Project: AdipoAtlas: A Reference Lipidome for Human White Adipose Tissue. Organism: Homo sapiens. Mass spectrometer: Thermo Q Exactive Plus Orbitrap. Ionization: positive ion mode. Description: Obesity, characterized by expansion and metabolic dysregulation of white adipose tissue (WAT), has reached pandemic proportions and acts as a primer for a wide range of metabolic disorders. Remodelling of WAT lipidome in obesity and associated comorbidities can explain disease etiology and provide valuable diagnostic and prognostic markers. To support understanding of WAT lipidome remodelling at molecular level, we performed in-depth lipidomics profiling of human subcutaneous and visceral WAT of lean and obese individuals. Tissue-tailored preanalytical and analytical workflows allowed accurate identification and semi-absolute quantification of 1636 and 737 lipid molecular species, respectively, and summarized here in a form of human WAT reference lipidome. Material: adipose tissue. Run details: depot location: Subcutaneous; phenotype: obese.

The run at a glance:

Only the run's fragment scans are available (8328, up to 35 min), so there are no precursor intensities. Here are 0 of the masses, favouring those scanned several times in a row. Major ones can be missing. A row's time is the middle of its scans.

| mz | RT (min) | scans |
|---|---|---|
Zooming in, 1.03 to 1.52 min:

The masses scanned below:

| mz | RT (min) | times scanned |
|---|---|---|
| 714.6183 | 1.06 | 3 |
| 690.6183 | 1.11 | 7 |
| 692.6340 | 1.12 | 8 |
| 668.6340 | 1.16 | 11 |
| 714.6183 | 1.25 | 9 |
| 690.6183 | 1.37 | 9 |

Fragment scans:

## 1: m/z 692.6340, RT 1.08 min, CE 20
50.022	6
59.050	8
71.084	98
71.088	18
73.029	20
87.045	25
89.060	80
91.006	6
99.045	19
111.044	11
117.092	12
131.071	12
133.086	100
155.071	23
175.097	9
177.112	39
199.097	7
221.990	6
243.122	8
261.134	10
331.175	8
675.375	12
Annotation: Tentative composition C47H82NO2+. This scan alone may not settle the call. Some main peaks are unassigned, so the spectrum may be mixed.

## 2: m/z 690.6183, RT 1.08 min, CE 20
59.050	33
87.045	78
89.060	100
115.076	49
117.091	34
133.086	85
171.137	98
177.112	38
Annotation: Tentative composition C47H80NO2+. Confidence 0.60.
Peaks:
- 59.050 = C3H7O+
- 87.045 = C4H7O2+
- 115.076 = C6H11O2+
- 117.091 = C6H13O2+
- 171.137 = C10H19O2+
Chance of each structure for C47H76O2 [M+NH4]+:
- CCC=CCC=CCC=CCC=CCCCCCC(=O)OC1CCC2(C)C(=CCC3C2CCC2(C)C(C(C)CCC(C)C(C)C)CCC32)C1 0.18
- SE 29:1/18:4, CCC=CCC=CCC=CCC=CCCCCC(=O)OC1CCC2(C)C(=CCC3C2CCC2(C)C(C(C)CCC(CC)C(C)C)CCC32)C1 0.08
- something else 0.74

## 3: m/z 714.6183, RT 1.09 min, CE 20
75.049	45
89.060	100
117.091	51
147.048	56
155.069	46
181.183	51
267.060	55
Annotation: Tentative composition C47H81NNaO2+. Another ion of the same compound would help confirm this. Confidence 0.71.
Peaks:
- 117.091 = C6H13O2+

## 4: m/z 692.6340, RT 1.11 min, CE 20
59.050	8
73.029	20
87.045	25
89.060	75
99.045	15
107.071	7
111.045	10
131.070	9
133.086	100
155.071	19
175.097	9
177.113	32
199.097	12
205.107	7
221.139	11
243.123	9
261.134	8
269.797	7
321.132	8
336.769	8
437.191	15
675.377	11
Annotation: Tentative composition C47H82NO2+. This scan alone may not settle the call. Some main peaks are unassigned, so the spectrum may be mixed.

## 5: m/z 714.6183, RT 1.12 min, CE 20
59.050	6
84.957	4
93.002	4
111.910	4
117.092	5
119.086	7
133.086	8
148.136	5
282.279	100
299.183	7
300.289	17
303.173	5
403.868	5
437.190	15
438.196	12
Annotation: Tentative composition C47H81NNaO2+. Another ion of the same compound would help confirm this. Confidence 0.67.
Peaks:
- 59.050 = C3H7O+
- 117.092 = C6H13O2+
- 119.086 = C9H11+
- 282.279 = C18H36NO+
- 300.289 = C18H38NO2+

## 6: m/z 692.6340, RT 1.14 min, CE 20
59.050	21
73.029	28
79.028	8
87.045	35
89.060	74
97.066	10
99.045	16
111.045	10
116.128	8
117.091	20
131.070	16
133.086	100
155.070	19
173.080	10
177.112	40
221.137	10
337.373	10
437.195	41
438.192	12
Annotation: Tentative composition C47H82NO2+. This scan alone may not settle the call. Some main peaks are unassigned, so the spectrum may be mixed.

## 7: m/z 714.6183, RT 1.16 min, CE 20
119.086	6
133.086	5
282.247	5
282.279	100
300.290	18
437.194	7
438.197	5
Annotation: Tentative composition C47H81NNaO2+. Another ion of the same compound would help confirm this. Confidence 0.63.
Peaks:
- 119.086 = C9H11+
- 282.279 = C18H36NO+
- 300.290 = C18H38NO2+

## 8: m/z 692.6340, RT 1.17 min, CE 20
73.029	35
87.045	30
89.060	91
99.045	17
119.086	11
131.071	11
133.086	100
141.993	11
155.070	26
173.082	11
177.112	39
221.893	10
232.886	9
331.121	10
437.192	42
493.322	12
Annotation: Tentative composition C47H82NO2+. This scan alone may not settle the call. Some main peaks are unassigned, so the spectrum may be mixed.

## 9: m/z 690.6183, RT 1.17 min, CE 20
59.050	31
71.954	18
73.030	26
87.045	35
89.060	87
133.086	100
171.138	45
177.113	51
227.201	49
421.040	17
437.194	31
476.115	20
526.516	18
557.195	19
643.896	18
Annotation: Tentative composition C47H80NO2+. Some main peaks are unassigned, so the spectrum may be mixed.

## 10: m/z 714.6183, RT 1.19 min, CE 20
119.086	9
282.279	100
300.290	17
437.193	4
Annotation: Tentative composition C49H80NO2+. This scan alone may not settle the call. Confidence 0.70.
Peaks:
- 119.086 = C9H11+
- 282.279 = C18H36NO+
- 300.290 = C18H38NO2+

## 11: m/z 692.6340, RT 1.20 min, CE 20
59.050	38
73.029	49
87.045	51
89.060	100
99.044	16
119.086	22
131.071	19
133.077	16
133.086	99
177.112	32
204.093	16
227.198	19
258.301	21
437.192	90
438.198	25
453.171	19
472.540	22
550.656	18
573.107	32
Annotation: Tentative composition C47H82NO2+. This scan alone may not settle the call. Some main peaks are unassigned, so the spectrum may be mixed.

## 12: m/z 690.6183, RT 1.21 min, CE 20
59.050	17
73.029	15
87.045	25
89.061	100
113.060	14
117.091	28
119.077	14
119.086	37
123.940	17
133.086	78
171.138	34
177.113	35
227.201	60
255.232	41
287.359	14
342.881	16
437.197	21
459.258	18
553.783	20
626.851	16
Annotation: Tentative composition C47H80NO2+. Confidence 0.58.
Peaks:
- 59.050 = C3H7O+
- 73.029 = C3H5O2+
- 87.045 = C4H7O2+
- 113.060 = C6H9O2+
- 117.091 = C6H13O2+
- 119.086 = C9H11+
- 171.138 = C10H19O2+
- 227.201 = C14H27O2+
- 255.232 = C16H31O2+

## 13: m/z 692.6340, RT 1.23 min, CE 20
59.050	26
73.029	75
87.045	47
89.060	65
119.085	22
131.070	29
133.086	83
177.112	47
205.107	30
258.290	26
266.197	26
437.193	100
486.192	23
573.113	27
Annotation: Tentative composition C47H82NO2+. This scan alone may not settle the call. Some main peaks are unassigned, so the spectrum may be mixed.

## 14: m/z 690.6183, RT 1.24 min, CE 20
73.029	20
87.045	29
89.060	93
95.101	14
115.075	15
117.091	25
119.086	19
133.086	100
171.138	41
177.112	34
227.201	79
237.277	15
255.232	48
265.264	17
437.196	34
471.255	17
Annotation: Tentative composition C47H80NO2+. Confidence 0.58.
Peaks:
- 73.029 = C3H5O2+
- 87.045 = C4H7O2+
- 115.075 = C6H11O2+
- 117.091 = C6H13O2+
- 119.086 = C9H11+
- 171.138 = C10H19O2+
- 227.201 = C14H27O2+
- 255.232 = C16H31O2+

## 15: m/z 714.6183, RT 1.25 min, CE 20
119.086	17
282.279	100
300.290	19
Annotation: Tentative composition C49H80NO2+. This scan alone may not settle the call. Confidence 0.70.
Peaks:
- 119.086 = C9H11+
- 282.279 = C18H36NO+
- 300.290 = C18H38NO2+

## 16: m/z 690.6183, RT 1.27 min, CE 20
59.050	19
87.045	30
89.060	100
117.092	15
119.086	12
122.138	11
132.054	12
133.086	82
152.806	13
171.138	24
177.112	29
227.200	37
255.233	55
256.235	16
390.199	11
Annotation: Tentative composition C47H80NO2+. Confidence 0.58.
Peaks:
- 59.050 = C3H7O+
- 87.045 = C4H7O2+
- 117.092 = C6H13O2+
- 119.086 = C9H11+
- 171.138 = C10H19O2+
- 227.200 = C14H27O2+
- 255.233 = C16H31O2+

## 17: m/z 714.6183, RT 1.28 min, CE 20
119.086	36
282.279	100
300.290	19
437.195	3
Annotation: Tentative composition C49H80NO2+. This scan alone may not settle the call. Confidence 0.70.
Peaks:
- 119.086 = C9H11+
- 282.279 = C18H36NO+
- 300.290 = C18H38NO2+

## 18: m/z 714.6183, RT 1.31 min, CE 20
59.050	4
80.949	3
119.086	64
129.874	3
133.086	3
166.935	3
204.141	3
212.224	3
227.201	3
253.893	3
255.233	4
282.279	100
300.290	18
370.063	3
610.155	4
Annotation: Tentative composition C49H80NO2+. This scan alone may not settle the call. Confidence 0.70.
Peaks:
- 119.086 = C9H11+
- 282.279 = C18H36NO+
- 300.290 = C18H38NO2+

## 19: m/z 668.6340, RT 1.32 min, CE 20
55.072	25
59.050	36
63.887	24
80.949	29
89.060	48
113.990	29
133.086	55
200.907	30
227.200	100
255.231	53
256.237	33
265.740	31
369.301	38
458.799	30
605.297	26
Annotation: Tentative composition C45H82NO2+. Confidence 0.61.
Peaks:
- 59.050 = C3H7O+
- 227.200 = C14H27O2+
- 255.231 = C16H31O2+

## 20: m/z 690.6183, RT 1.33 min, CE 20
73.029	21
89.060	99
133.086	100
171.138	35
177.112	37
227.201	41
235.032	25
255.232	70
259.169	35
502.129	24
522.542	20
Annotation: Tentative composition C47H80NO2+. Confidence 0.58.
Peaks:
- 73.029 = C3H5O2+
- 171.138 = C10H19O2+
- 227.201 = C14H27O2+
- 255.232 = C16H31O2+
- 259.169 = C17H23O2+

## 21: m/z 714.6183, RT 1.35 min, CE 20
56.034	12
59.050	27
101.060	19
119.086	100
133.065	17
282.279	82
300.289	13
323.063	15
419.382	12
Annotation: Tentative composition C49H80NO2+. Confidence 0.62.
Peaks:
- 59.050 = C3H7O+
- 101.060 = C5H9O2+
- 119.086 = C9H11+
- 133.065 = C9H9O+
- 282.279 = C18H36NO+
- 300.289 = C18H38NO2+

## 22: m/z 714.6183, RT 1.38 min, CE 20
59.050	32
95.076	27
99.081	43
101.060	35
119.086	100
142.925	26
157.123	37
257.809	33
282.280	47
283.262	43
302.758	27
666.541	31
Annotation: Tentative composition C49H80NO2+. This scan alone may not settle the call. Confidence 0.70.
Peaks:
- 59.050 = C3H7O+
- 99.081 = C6H11O+
- 101.060 = C5H9O2+
- 119.086 = C9H11+
- 282.280 = C18H36NO+
- 283.262 = C18H35O2+

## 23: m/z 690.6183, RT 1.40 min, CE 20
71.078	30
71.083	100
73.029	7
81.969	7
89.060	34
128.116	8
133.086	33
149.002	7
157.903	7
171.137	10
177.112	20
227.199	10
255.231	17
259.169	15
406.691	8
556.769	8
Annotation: Tentative composition C47H80NO2+. This scan alone may not settle the call. Some main peaks are unassigned, so the spectrum may be mixed.

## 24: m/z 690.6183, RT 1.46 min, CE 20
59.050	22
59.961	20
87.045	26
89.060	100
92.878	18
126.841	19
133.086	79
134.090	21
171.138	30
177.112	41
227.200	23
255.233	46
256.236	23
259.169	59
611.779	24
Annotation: Tentative composition C47H80NO2+. This scan alone may not settle the call. Confidence 0.73.
Peaks:
- 59.050 = C3H7O+
- 87.045 = C4H7O2+
- 171.138 = C10H19O2+
- 227.200 = C14H27O2+
- 255.233 = C16H31O2+
- 259.169 = C17H23O2+
Chance of each structure for C47H76O2 [M+NH4]+:
- CCC=CCC=CCC=CCC=CCCCCCC(=O)OC1CCC2(C)C(=CCC3C2CCC2(C)C(C(C)CCC(C)C(C)C)CCC32)C1 0.23
- SE 29:1/18:4, CCC=CCC=CCC=CCC=CCCCCC(=O)OC1CCC2(C)C(=CCC3C2CCC2(C)C(C(C)CCC(CC)C(C)C)CCC32)C1 0.08
- something else 0.69

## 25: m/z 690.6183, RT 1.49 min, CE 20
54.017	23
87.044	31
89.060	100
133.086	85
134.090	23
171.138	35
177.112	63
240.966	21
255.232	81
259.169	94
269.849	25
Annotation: Tentative composition C47H80NO2+. This scan alone may not settle the call. Confidence 0.73.
Peaks:
- 87.044 = C4H7O2+
- 171.138 = C10H19O2+
- 255.232 = C16H31O2+
- 259.169 = C17H23O2+
Chance of each structure for C47H76O2 [M+NH4]+:
- CCC=CCC=CCC=CCC=CCCCCCC(=O)OC1CCC2(C)C(=CCC3C2CCC2(C)C(C(C)CCC(C)C(C)C)CCC32)C1 0.23
- SE 29:1/18:4, CCC=CCC=CCC=CCC=CCCCCC(=O)OC1CCC2(C)C(=CCC3C2CCC2(C)C(C(C)CCC(CC)C(C)C)CCC32)C1 0.08
- something else 0.69

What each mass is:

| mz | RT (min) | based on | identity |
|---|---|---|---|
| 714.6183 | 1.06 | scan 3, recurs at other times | tentatively C47H81NNaO2+ (perhaps background, or a peak's tail) |
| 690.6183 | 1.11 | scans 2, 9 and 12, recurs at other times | tentatively C47H80NO2+ (perhaps background, or a peak's tail) |
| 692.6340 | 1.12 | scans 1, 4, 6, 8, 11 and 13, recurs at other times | tentatively C47H82NO2+ (the spectrum may be mixed) (perhaps background, or a peak's tail) |
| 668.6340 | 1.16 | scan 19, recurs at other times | tentatively C45H82NO2+ (perhaps background, or a peak's tail) |
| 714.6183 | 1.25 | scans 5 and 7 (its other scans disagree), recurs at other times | tentatively C47H81NNaO2+ (perhaps background, or a peak's tail) |
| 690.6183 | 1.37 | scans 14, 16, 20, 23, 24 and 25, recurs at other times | tentatively C47H80NO2+ (perhaps background, or a peak's tail) |